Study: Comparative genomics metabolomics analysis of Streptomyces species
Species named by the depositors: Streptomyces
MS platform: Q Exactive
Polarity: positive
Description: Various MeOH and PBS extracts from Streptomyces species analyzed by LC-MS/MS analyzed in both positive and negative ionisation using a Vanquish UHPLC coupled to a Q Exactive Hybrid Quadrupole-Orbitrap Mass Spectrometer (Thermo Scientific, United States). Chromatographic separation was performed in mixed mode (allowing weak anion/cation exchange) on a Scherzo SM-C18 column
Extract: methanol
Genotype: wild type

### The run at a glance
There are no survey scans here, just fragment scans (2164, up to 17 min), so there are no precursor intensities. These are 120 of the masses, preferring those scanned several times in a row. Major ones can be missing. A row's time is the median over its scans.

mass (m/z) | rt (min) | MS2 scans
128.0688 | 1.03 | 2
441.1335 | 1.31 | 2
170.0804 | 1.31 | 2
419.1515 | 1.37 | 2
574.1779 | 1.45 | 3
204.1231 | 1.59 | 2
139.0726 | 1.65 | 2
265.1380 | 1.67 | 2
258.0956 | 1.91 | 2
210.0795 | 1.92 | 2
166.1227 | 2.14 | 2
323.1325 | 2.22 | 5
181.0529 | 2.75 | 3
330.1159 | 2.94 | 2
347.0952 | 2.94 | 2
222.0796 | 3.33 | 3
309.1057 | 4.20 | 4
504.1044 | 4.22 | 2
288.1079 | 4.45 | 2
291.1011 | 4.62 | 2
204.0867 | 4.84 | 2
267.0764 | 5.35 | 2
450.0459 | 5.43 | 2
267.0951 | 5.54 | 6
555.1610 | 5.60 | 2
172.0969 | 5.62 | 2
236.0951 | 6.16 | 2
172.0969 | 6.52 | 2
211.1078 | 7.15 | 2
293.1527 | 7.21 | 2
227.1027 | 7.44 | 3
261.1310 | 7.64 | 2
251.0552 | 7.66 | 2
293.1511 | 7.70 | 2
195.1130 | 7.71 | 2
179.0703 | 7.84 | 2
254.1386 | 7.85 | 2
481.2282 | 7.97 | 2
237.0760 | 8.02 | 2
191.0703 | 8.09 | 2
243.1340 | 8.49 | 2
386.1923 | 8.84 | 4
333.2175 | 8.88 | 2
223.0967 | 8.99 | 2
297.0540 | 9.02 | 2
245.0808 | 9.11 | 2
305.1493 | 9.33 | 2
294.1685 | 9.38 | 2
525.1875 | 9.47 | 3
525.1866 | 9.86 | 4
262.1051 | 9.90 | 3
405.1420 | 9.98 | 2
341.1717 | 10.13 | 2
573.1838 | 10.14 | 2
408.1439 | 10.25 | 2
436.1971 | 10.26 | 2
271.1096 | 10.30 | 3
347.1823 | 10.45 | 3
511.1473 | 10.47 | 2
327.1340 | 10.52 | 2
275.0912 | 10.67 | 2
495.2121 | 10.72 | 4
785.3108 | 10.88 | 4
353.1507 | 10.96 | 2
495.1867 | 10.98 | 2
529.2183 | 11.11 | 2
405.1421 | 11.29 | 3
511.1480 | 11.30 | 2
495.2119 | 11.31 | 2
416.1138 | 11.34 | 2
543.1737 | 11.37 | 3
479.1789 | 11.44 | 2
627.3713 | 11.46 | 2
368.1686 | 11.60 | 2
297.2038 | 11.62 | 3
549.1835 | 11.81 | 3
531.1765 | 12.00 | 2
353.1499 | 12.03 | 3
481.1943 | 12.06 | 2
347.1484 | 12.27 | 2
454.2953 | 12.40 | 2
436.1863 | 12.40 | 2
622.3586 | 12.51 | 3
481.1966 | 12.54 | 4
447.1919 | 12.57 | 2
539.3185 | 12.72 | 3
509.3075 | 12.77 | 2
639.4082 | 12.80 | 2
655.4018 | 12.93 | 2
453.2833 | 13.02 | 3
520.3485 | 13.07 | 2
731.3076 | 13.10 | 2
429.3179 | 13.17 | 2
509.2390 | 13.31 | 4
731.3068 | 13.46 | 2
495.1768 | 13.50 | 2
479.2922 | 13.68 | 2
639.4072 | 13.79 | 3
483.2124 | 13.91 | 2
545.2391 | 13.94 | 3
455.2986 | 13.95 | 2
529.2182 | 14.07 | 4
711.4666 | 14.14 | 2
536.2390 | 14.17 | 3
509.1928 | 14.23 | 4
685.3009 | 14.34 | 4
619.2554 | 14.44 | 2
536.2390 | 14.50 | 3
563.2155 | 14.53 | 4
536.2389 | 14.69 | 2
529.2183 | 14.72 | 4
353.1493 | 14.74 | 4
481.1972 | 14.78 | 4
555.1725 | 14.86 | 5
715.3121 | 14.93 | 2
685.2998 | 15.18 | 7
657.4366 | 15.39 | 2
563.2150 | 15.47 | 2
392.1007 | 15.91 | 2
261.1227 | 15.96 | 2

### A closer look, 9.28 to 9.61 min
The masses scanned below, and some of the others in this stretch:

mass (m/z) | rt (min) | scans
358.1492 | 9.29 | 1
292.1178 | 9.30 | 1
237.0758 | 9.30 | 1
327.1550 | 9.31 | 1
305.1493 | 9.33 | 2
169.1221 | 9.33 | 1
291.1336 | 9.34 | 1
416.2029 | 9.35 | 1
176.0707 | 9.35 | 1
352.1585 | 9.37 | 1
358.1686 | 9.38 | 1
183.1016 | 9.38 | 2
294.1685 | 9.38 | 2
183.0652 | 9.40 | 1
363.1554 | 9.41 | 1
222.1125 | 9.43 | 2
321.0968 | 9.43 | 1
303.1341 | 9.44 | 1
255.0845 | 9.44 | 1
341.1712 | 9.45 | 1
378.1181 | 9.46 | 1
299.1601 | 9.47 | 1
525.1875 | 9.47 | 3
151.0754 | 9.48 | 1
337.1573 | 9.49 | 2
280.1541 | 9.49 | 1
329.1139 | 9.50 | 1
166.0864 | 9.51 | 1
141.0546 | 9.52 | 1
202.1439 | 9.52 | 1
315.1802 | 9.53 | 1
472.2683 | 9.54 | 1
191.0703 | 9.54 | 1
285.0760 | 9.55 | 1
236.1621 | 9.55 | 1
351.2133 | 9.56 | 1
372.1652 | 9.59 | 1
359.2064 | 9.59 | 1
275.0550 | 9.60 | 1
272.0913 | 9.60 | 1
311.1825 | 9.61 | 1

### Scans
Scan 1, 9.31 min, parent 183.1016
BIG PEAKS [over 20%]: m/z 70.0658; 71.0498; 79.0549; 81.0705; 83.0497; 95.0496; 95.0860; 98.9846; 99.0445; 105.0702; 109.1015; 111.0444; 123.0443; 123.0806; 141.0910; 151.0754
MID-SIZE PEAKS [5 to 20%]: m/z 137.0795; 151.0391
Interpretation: Level 4: C10H14O3 | [M+H]+.
Fragment ions: 151.0754: C9H11O2+ loss of CH4O; 141.0910: C8H13O2+ loss of C2H2O; 123.0806: C8H11O+ loss of C2H4O2; 123.0443: C7H7O2+ loss of C3H8O; 111.0444: C6H7O2+ loss of C4H8O; 109.1015: C8H13+ loss of C2H2O3; 105.0702: C8H9+ loss of C2H6O3; 99.0445: C5H7O2+ loss of C5H8O; 95.0860: C7H11+ loss of C3H4O3; 95.0496: C6H7O+ loss of C4H8O2; 83.0497: C5H7O+ loss of C5H8O2; 81.0705: C6H9+ loss of C4H6O3; 79.0549: C6H7+ loss of C4H8O3; 71.0498: C4H7O+ loss of C6H8O2

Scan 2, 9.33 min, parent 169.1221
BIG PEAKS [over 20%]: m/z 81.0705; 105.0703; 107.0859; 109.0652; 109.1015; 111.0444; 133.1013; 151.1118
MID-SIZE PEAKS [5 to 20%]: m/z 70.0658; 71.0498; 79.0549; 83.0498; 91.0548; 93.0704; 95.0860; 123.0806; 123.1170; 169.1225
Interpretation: Precursor ion composition C10H17O2+; no structure assigned.
Fragment ions: 169.1225: C10H17O2+ precursor; 151.1118: C10H15O+ loss of H2O; 133.1013: C10H13+ loss of 2 H2O; 123.1170: C9H15+ loss of CH2O2; 123.0806: C8H11O+ loss of C2H6O; 111.0444: C6H7O2+ loss of C4H10; 109.1015: C8H13+ loss of C2H4O2; 109.0652: C7H9O+ loss of C3H8O; 107.0859: C8H11+ loss of C2H6O2; 105.0703: C8H9+; 95.0860: C7H11+ loss of C3H6O2; 93.0704: C7H9+ loss of C3H8O2; 91.0548: C7H7+; 83.0498: C5H7O+ loss of C5H10O; 81.0705: C6H9+ loss of C4H8O2; 79.0549: C6H7+ loss of C4H10O2; 71.0498: C4H7O+ loss of C6H10O

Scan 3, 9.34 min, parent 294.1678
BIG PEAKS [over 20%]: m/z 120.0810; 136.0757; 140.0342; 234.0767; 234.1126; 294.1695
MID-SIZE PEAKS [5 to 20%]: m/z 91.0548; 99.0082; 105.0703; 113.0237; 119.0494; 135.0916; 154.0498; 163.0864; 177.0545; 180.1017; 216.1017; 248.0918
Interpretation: Ion formula C14H25NNaO4+; adduct and structure open. Another ion of the same compound would help confirm this.
Fragment ions: 294.1695: C14H25NNaO4+ precursor; 180.1017: C10H14NO2+; 154.0498: C7H8NO3+; 140.0342: C6H6NO3+; 136.0757: C8H10NO+; 120.0810: C8H10N+; 119.0494: C8H7O+; 113.0237: C5H5O3+ loss of C9H20NNaO; 105.0703: C8H9+; 99.0082: C4H3O3+ loss of C10H22NNaO; 91.0548: C7H7+

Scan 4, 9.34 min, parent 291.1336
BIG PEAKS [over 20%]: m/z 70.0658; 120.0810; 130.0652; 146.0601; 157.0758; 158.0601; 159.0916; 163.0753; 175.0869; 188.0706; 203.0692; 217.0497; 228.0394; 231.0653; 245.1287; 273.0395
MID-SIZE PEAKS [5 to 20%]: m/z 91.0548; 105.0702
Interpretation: Likely formula C15H18N2O4 ([M+H]+, ion C15H19N2O4+).
Structure candidates for C15H18N2O4 [M+H]+, most likely first: 3-(1H-indol-3-yl)-2-(3-methoxypropanoylamino)propanoic acid, COCCC(=O)NC(Cc1c[nH]c2ccccc12)C(=O)O: 14%; not listed: 86%
Fragment ions: 245.1287: C14H17N2O2+ loss of CH2O2; 231.0653: C13H11O4+ loss of C2H8N2; 217.0497: C12H9O4+ loss of C3H10N2; 188.0706: C11H10NO2+ loss of C4H9NO2; 175.0869: C10H11N2O+ loss of C5H8O3; 163.0753: C10H11O2+ loss of C5H8N2O2; 159.0916: C10H11N2+ loss of C5H8O4; 158.0601: C10H8NO+ loss of C5H11NO3; 157.0758: C10H9N2+ loss of C5H10O4; 146.0601: C9H8NO+ loss of C6H11NO3; 130.0652: C9H8N+ loss of C6H11NO4; 120.0810: C8H10N+ loss of C7H9NO4; 105.0702: C8H9+ loss of C7H10N2O4; 91.0548: C7H7+; 70.0658: C4H8N+

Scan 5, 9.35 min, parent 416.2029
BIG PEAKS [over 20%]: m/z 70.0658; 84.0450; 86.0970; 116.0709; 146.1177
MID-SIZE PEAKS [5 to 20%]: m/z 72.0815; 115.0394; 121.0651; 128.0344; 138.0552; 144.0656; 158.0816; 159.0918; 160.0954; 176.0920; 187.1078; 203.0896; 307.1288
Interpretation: Tentative formulas, best first: C18H30N3O8+ 0.50. Top candidate: [M+H]+ of C18H29N3O8. Under C18H30N3O8+: fragment formulas: 307.1288 C15H19N2O5+, 187.1078 C8H15N2O3+, 176.0920 C7H14NO4+, 159.0918 C10H11N2+, 158.0816 C7H12NO3+, 146.1177 C7H16NO2+, 144.0656 C6H10NO3+, 138.0552 C7H8NO2+, 128.0344 C5H6NO3+, 121.0651 C8H9O+, 116.0709 C5H10NO2+, 115.0394 C5H7O3+, 86.0970 C5H12N+, 84.0450 C4H6NO+, 72.0815 C4H10N+, 70.0658 C4H8N+. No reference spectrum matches.

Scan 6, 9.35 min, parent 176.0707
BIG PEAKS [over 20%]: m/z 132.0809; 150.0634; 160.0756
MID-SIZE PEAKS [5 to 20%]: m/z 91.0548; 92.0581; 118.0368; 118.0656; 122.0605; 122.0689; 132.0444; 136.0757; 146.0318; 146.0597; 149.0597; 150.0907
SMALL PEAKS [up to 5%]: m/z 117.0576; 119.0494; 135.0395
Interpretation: Ion formula C10H10NO2+; adduct and structure open. Some main peaks are unassigned, so the spectrum may be mixed.

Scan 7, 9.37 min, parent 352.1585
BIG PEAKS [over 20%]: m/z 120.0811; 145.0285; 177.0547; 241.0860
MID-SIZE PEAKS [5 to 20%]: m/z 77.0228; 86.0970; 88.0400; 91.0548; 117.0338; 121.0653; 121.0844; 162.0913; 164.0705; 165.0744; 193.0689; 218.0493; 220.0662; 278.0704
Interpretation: By mass alone: 162.0913 C10H12NO+, 121.0653 C8H9O+, 120.0811 C8H10N+, 91.0548 C7H7+, 88.0400 C3H6NO2+, 86.0970 C5H12N+. Possible markers: 120.0811 (phenylalanine immonium). No confident formula. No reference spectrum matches.

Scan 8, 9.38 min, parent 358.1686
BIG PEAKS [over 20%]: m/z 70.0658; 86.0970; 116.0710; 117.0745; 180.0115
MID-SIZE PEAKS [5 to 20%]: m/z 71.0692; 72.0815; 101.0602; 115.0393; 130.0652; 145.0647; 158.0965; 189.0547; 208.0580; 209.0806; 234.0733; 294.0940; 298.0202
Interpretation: By mass alone: 158.0965 C11H12N+, 145.0647 C10H9O+, 130.0652 C9H8N+, 116.0710 C5H10NO2+, 115.0393 C5H7O3+, 101.0602 C5H9O2+, 86.0970 C5H12N+. Possible markers: 86.0970 (leucine or isoleucine immonium). No confident formula. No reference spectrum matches.

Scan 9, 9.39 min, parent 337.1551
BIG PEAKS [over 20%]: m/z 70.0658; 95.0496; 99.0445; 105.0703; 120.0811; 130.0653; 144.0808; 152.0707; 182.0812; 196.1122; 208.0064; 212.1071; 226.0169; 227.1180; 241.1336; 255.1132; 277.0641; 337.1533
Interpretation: Reads as metal adduct ion.

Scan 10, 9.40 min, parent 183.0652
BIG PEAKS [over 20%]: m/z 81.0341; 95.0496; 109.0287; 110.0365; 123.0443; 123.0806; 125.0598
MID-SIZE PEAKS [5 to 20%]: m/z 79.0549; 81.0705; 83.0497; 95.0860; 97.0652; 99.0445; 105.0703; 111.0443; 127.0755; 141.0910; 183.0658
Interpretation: Ion formula C9H11O4+; adduct and structure open.
Fragment ions: 183.0658: C9H11O4+ precursor; 127.0755: C7H11O2+ loss of C2O2; 125.0598: C7H9O2+ loss of C2H2O2; 123.0443: C7H7O2+ loss of C2H4O2; 111.0443: C6H7O2+ loss of C3H4O2; 110.0365: C6H6O2+•; 109.0287: C6H5O2+ loss of C3H6O2; 105.0703: C8H9+ loss of CH2O4; 99.0445: C5H7O2+ loss of C4H4O2; 97.0652: C6H9O+ loss of C3H2O3; 95.0860: C7H11+ loss of C2O4; 95.0496: C6H7O+ loss of C3H4O3; 83.0497: C5H7O+ loss of C4H4O3; 81.0705: C6H9+ loss of C3H2O4; 81.0341: C5H5O+ loss of C4H6O3; 79.0549: C6H7+ loss of C3H4O4

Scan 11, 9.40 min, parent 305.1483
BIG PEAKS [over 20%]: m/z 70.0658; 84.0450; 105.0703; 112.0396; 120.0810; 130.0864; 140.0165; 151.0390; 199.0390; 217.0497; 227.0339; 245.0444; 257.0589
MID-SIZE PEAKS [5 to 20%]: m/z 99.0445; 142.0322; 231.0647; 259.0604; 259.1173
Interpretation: By mass alone: 151.0390 C8H7O3+, 130.0864 C6H12NO2+, 120.0810 C8H10N+, 112.0396 C5H6NO2+, 105.0703 C8H9+, 99.0445 C5H7O2+, 84.0450 C4H6NO+. Possible markers: 120.0810 (phenylalanine immonium), 84.0450 (glutamate or glutamine fragment). No confident formula. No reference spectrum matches.

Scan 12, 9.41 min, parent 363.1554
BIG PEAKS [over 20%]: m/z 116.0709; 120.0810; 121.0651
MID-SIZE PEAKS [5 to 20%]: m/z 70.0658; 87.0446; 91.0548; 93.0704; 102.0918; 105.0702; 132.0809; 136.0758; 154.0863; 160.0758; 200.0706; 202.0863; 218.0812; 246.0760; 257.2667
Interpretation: Tentative formulas, best first: C18H23N2O6+ 0.87. Top candidate: [M+H]+ of C18H22N2O6. Under C18H23N2O6+: peaks explained: 246.0760 C13H12NO4+, 218.0812 C12H12NO3+, 202.0863 C12H12NO2+, 200.0706 C12H10NO2+, 160.0758 C10H10NO+, 154.0863 C8H12NO2+, 136.0758 C8H10NO+, 132.0809 C9H10N+, 121.0651 C8H9O+, 120.0810 C8H10N+, 116.0709 C5H10NO2+, 105.0702 C8H9+, 102.0918 C5H12NO+, 93.0704 C7H9+, 91.0548 C7H7+, 87.0446 C4H7O2+, 70.0658 C4H8N+. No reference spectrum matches.

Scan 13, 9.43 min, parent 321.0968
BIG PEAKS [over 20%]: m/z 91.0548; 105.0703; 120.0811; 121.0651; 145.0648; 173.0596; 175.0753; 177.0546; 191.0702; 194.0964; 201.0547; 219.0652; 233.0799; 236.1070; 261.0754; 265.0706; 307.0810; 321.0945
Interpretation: Precursor loses C2H4O2 to 261.0754, C6H8O6 to 145.0648. By mass alone: 145.0648 C10H9O+, 121.0651 C8H9O+, 120.0811 C8H10N+, 105.0703 C8H9+, 91.0548 C7H7+. Possible markers: 120.0811 (phenylalanine immonium), 91.0548 (benzyl or tropylium). No confident formula. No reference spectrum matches.

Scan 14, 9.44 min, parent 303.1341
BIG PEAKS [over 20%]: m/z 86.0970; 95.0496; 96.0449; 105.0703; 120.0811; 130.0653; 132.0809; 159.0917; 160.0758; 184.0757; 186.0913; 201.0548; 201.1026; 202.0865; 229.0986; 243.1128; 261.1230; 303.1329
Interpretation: Level 4: C16H18N2O4 | [M+H]+.
Fragment ions: 303.1329: C16H19N2O4+ precursor; 243.1128: C14H15N2O2+ loss of C2H4O2; 229.0986: C13H13N2O2+ loss of C3H6O2; 202.0865: C12H12NO2+ loss of C4H7NO2; 201.1026: C12H13N2O+ loss of C4H6O3; 201.0548: C12H9O3+ loss of C4H10N2O; 186.0913: C12H12NO+ loss of C4H7NO3; 184.0757: C12H10NO+ loss of C4H9NO3; 160.0758: C10H10NO+ loss of C6H9NO3; 159.0917: C10H11N2+ loss of C6H8O4; 132.0809: C9H10N+ loss of C7H9NO4; 130.0653: C9H8N+ loss of C7H11NO4; 120.0811: C8H10N+ loss of C8H9NO4; 105.0703: C8H9+ loss of C8H10N2O4; 96.0449: C5H6NO+; 95.0496: C6H7O+; 86.0970: C5H12N+

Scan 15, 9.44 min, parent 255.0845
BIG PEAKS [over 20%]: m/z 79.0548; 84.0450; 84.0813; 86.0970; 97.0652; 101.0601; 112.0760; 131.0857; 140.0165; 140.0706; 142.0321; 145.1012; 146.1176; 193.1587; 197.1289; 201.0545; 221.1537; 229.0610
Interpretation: Precursor loses 3 H2O to 201.0545. By mass alone: 131.0857 C10H11+, 112.0760 C6H10NO+, 101.0601 C5H9O2+, 97.0652 C6H9O+, 84.0813 C5H10N+, 84.0450 C4H6NO+, 79.0548 C6H7+. Possible markers: 84.0813 (lysine or pipecolate immonium), 84.0450 (glutamate or glutamine fragment). No confident formula. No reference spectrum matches.

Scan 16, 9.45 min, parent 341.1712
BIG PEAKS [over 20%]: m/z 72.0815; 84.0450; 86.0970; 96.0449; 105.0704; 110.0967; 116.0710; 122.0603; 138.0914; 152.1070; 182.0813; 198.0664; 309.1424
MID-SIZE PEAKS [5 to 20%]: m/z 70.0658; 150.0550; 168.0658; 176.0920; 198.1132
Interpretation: Likely formula C16H24N2O6 ([M+H]+, ion C16H25N2O6+). This scan alone may not settle the call.
Structure candidates for C16H24N2O6 [M+H]+, most likely first: Pirisudanol, Cc1ncc(COC(=O)CCC(=O)OCCN(C)C)c(CO)c1O: 23%; not listed: 77%
Fragment ions: 198.1132: C10H16NO3+ loss of C6H9NO3; 182.0813: C9H12NO3+ loss of C7H13NO3; 176.0920: C7H14NO4+ loss of C9H11NO2; 168.0658: C8H10NO3+ loss of C8H15NO3; 152.1070: C9H14NO+ loss of C7H11NO5; 150.0550: C8H8NO2+ loss of C8H17NO4; 138.0914: C8H12NO+; 122.0603: C7H8NO+; 116.0710: C5H10NO2+; 110.0967: C7H12N+; 105.0704: C8H9+; 96.0449: C5H6NO+; 86.0970: C5H12N+; 84.0450: C4H6NO+; 72.0815: C4H10N+; 70.0658: C4H8N+

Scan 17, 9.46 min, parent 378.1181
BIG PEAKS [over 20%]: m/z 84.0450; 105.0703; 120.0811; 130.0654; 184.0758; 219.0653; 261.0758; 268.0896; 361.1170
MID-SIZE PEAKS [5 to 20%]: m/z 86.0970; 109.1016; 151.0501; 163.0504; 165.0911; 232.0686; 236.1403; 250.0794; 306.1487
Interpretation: Tentative formulas, best first: C18H20NO8+ 0.77. Under C18H20NO8+: fragments: 261.0758 C14H13O5+, 219.0653 C12H11O4+, 184.0758 C12H10NO+, 165.0911 C10H13O2+, 109.1016 C8H13+, 105.0703 C8H9+. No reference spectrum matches.

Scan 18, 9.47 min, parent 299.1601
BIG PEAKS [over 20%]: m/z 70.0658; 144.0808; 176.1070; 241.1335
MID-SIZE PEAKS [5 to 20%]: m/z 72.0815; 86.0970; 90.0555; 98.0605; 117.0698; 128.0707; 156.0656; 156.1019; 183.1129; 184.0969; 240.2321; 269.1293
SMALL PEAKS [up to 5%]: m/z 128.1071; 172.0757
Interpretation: Tentatively CCC(C)C(NC(=O)C1CO1)C(=O)N1CCCC1C(=O)O or a related isomer (C14H22N2O5, [M+H]+). Likely class: Carboxylic acids and derivatives. This scan alone may not settle the call.
Structure candidates for C14H22N2O5 [M+H]+, most likely first: CCC(C)C(NC(=O)C1CO1)C(=O)N1CCCC1C(=O)O: 15%; not listed: 85%
Fragment ions: 184.0969: C9H14NO3+ loss of C5H9NO2; 183.1129: C9H15N2O2+ loss of C5H8O3; 176.1070: C11H14NO+ loss of C3H9NO4; 156.1019: C8H14NO2+ loss of C6H9NO3; 156.0656: C7H10NO3+ loss of C7H13NO2; 144.0808: C10H10N+; 128.1071: C7H14NO+ loss of C7H9NO4; 128.0707: C6H10NO2+ loss of C8H13NO3; 117.0698: C9H9+ loss of C5H14N2O5; 98.0605: C5H8NO+; 90.0555: C3H8NO2+; 86.0970: C5H12N+; 72.0815: C4H10N+; 70.0658: C4H8N+

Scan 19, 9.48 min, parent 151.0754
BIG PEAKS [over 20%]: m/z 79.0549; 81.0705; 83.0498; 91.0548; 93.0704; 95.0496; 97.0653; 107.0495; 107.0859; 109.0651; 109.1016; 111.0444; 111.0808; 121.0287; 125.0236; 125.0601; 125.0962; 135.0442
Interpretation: Ion formula C9H11O2+; adduct and structure open.
Fragment ions: 135.0442: C8H7O2+ loss of CH4; 125.0601: C7H9O2+ loss of C2H2; 121.0287: C7H5O2+ loss of C2H6; 111.0444: C6H7O2+ loss of C3H4; 109.0651: C7H9O+ loss of C2H2O; 107.0859: C8H11+ loss of CO2; 107.0495: C7H7O+ loss of C2H4O; 97.0653: C6H9O+ loss of C3H2O; 95.0496: C6H7O+ loss of C3H4O; 93.0704: C7H9+ loss of C2H2O2; 91.0548: C7H7+ loss of C2H4O2; 83.0498: C5H7O+ loss of C4H4O; 81.0705: C6H9+ loss of C3H2O2; 79.0549: C6H7+ loss of C3H4O2

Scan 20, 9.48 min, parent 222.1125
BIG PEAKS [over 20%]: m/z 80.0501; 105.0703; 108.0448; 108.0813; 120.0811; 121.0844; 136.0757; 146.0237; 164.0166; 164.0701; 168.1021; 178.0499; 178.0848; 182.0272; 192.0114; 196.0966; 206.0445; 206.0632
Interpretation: Likely formula C12H15NO3 ([M+H]+, ion C12H16NO3+).
Fragment ions: 196.0966: C10H14NO3+ loss of C2H2; 178.0499: C9H8NO3+ loss of C3H8; 168.1021: C9H14NO2+ loss of C3H2O; 164.0701: C9H10NO2+ loss of C3H6O; 136.0757: C8H10NO+ loss of C4H6O2; 120.0811: C8H10N+ loss of C4H6O3; 108.0813: C7H10N+ loss of C5H6O3; 108.0448: C6H6NO+ loss of C6H10O2; 105.0703: C8H9+ loss of C4H7NO3; 80.0501: C5H6N+ loss of C7H10O3

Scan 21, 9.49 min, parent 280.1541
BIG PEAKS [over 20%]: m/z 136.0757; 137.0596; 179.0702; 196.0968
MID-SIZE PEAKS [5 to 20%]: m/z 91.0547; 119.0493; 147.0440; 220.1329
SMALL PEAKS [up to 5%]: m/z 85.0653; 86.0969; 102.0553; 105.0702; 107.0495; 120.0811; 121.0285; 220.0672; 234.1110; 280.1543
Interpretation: Ion formula C15H22NO4+; adduct and structure open. Likely class: Carboxylic acids and derivatives.
Fragment ions: 280.1543: C15H22NO4+ precursor; 220.1329: C13H18NO2+ loss of C2H4O2; 196.0968: C10H14NO3+ loss of C5H8O; 179.0702: C10H11O3+ loss of C5H11NO; 147.0440: C9H7O2+ loss of C6H15NO2; 137.0596: C8H9O2+ loss of C7H13NO2; 136.0757: C8H10NO+ loss of C7H12O3; 119.0493: C8H7O+ loss of C7H15NO3; 91.0547: C7H7+ loss of C8H15NO4

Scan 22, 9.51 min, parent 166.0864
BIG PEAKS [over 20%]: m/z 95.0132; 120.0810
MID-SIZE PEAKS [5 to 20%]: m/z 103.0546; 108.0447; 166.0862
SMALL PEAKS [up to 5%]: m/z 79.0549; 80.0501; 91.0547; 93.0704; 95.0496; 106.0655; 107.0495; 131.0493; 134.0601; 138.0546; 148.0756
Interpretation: [M+H]+ of Phenylalanine (C9H11NO2); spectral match. NC(Cc1ccccc1)C(=O)O. Belongs to Organic acids and derivatives / Carboxylic acids and derivatives.
Fragment ions: 166.0862: C9H12NO2+ precursor; 131.0493: C9H7O+ loss of H2O + NH3; 120.0810: C8H10N+ loss of CH2O2; 107.0495: C7H7O+ loss of C2H5NO; 103.0546: C8H7+ loss of CH5NO2; 93.0704: C7H9+ loss of C2H3NO2; 91.0547: C7H7+ loss of C2H5NO2; 79.0549: C6H7+ loss of C3H5NO2

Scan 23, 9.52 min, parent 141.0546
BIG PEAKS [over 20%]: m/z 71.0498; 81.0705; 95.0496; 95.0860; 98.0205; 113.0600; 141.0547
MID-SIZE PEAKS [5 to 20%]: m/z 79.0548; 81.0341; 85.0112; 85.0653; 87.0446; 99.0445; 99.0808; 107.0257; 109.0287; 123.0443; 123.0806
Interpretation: Likely formula C7H8O3 ([M+H]+, ion C7H9O3+).
Fragment ions: 141.0547: C7H9O3+ precursor; 123.0443: C7H7O2+ loss of H2O; 113.0600: C6H9O2+ loss of CO; 109.0287: C6H5O2+ loss of CH4O; 99.0445: C5H7O2+ loss of C2H2O; 95.0496: C6H7O+ loss of CH2O2; 87.0446: C4H7O2+ loss of C3H2O; 85.0653: C5H9O+ loss of C2O2; 81.0341: C5H5O+ loss of C2H4O2; 79.0548: C6H7+ loss of CH2O3; 71.0498: C4H7O+ loss of C3H2O2

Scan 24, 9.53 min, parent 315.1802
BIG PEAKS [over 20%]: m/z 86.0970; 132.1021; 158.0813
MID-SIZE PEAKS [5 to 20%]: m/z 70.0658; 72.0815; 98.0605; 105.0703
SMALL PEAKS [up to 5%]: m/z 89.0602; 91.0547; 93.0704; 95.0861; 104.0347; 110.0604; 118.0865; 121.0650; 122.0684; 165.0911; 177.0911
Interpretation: By mass alone: 132.1021 C6H14NO2+, 105.0703 C8H9+, 98.0605 C5H8NO+, 86.0970 C5H12N+. No confident formula. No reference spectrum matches.

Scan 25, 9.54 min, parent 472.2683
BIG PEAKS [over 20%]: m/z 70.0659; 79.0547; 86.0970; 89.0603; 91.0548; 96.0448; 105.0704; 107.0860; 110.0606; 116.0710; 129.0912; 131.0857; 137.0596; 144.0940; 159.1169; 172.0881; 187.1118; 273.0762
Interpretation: Ion formula C27H38NO6+; adduct and structure open. This scan alone may not settle the call.
Fragment ions: 273.0762: C15H13O5+ loss of C12H25NO; 187.1118: C13H15O+; 172.0881: C12H12O+•; 159.1169: C12H15+; 144.0940: C11H12+•; 137.0596: C8H9O2+; 131.0857: C10H11+; 129.0912: C7H13O2+; 116.0710: C5H10NO2+; 110.0606: C6H8NO+; 107.0860: C8H11+; 105.0704: C8H9+; 96.0448: C5H6NO+; 91.0548: C7H7+; 86.0970: C5H12N+; 79.0547: C6H7+; 70.0659: C4H8N+

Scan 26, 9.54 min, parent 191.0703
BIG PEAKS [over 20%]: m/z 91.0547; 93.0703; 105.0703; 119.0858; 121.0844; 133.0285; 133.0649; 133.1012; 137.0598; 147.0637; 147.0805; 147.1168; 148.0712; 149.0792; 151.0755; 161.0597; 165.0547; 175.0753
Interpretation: Precursor loses CH2O to 161.0597, CO2 to 147.0805, C3H2O3 to 105.0703. By mass alone: 147.0805 C10H11O+, 133.0649 C9H9O+, 119.0858 C9H11+, 105.0703 C8H9+, 93.0703 C7H9+, 91.0547 C7H7+. Possible markers: 91.0547 (benzyl or tropylium). No confident formula. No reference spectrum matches.

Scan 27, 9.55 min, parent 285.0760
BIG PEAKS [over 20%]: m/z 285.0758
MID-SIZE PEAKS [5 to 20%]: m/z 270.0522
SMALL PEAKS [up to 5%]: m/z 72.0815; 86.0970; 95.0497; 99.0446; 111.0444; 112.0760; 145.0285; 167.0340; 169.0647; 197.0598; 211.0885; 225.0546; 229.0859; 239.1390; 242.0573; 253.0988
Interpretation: Best formula C16H12O5 as [M+H]+; not identified further.
Fragment ions: 285.0758: C16H13O5+ precursor; 270.0522: C15H10O5+•; 242.0573: C14H10O4+•; 229.0859: C14H13O3+ loss of C2O2; 225.0546: C14H9O3+ loss of C2H4O2; 197.0598: C13H9O2+ loss of C3H4O3; 169.0647: C12H9O+ loss of C4H4O4; 167.0340: C8H7O4+ loss of C8H6O; 145.0285: C9H5O2+ loss of C7H8O3; 111.0444: C6H7O2+ loss of C10H6O3; 99.0446: C5H7O2+ loss of C11H6O3; 95.0497: C6H7O+ loss of C10H6O4

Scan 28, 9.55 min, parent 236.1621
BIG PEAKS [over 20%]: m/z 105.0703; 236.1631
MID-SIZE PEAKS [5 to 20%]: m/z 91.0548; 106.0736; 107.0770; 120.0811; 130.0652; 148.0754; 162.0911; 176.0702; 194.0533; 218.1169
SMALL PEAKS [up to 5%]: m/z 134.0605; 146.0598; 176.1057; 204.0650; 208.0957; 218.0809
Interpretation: Ion formula C12H23NNaO2+; adduct and structure open. Another ion of the same compound would help confirm this.

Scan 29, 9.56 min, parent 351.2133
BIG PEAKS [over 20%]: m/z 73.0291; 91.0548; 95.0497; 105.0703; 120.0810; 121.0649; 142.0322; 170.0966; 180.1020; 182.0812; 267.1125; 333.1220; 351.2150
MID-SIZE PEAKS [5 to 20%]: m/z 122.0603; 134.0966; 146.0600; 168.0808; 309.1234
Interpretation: By mass alone: 146.0600 C9H8NO+, 134.0966 C9H12N+, 122.0603 C7H8NO+, 121.0649 C8H9O+, 120.0810 C8H10N+, 105.0703 C8H9+, 95.0497 C6H7O+, 91.0548 C7H7+. Possible markers: 120.0810 (phenylalanine immonium), 91.0548 (benzyl or tropylium). No confident formula. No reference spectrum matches.

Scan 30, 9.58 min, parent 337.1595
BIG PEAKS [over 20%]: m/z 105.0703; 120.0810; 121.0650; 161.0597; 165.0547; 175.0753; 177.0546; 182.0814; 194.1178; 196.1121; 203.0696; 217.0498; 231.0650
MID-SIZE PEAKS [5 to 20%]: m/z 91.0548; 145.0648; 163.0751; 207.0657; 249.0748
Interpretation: By mass alone: 145.0648 C10H9O+, 121.0650 C8H9O+, 120.0810 C8H10N+, 105.0703 C8H9+, 91.0548 C7H7+. Possible markers: 120.0810 (phenylalanine immonium), 91.0548 (benzyl or tropylium). No confident formula. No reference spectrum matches.

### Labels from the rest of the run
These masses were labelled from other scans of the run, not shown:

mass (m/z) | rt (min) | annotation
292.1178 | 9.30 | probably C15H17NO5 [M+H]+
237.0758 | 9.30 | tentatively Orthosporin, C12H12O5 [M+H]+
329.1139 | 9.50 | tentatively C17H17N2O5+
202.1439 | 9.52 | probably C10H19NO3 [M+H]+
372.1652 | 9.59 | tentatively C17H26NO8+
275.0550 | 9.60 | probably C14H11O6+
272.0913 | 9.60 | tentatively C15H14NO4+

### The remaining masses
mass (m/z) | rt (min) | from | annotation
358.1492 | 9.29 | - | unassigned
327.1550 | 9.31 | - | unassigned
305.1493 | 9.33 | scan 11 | unassigned
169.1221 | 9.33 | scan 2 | C10H17O2+
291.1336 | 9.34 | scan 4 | probably C15H18N2O4 [M+H]+
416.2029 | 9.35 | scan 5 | unassigned
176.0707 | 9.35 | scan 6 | probably C10H10NO2+ (the spectrum may be mixed)
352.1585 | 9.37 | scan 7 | unassigned
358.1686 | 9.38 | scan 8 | unassigned
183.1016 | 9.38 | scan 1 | probably C10H14O3 [M+H]+
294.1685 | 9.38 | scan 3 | probably C14H25NNaO4+
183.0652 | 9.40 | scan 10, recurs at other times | C9H11O4+ (perhaps background, or a peak's tail)
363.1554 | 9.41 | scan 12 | unassigned
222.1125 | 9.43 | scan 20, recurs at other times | probably C12H15NO3 [M+H]+ (perhaps background, or a peak's tail)
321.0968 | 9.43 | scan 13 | unassigned
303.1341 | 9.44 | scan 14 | probably C16H18N2O4 [M+H]+
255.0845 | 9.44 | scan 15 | unassigned
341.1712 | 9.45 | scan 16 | probably C16H24N2O6 [M+H]+
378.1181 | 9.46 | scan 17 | unassigned
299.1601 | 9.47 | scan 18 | tentatively CCC(C)C(NC(=O)C1CO1)C(=O)N1CCCC1C(=O)O or an isomer, C14H22N2O5 [M+H]+
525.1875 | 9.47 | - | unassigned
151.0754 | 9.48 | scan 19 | C9H11O2+
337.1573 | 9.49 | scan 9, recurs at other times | probably a metal adduct ion (perhaps background, or a peak's tail)
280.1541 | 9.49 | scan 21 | C15H22NO4+
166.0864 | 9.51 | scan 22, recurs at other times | putatively Phenylalanine, C9H11NO2 [M+H]+ (perhaps background, or a peak's tail)
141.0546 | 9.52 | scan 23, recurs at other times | probably C7H8O3 [M+H]+ (perhaps background, or a peak's tail)
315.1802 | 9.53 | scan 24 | unassigned
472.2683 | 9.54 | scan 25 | probably C27H38NO6+
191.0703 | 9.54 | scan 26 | unassigned
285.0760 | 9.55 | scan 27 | probably C16H12O5 [M+H]+
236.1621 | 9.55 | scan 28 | probably C12H23NNaO2+
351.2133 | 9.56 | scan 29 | unassigned
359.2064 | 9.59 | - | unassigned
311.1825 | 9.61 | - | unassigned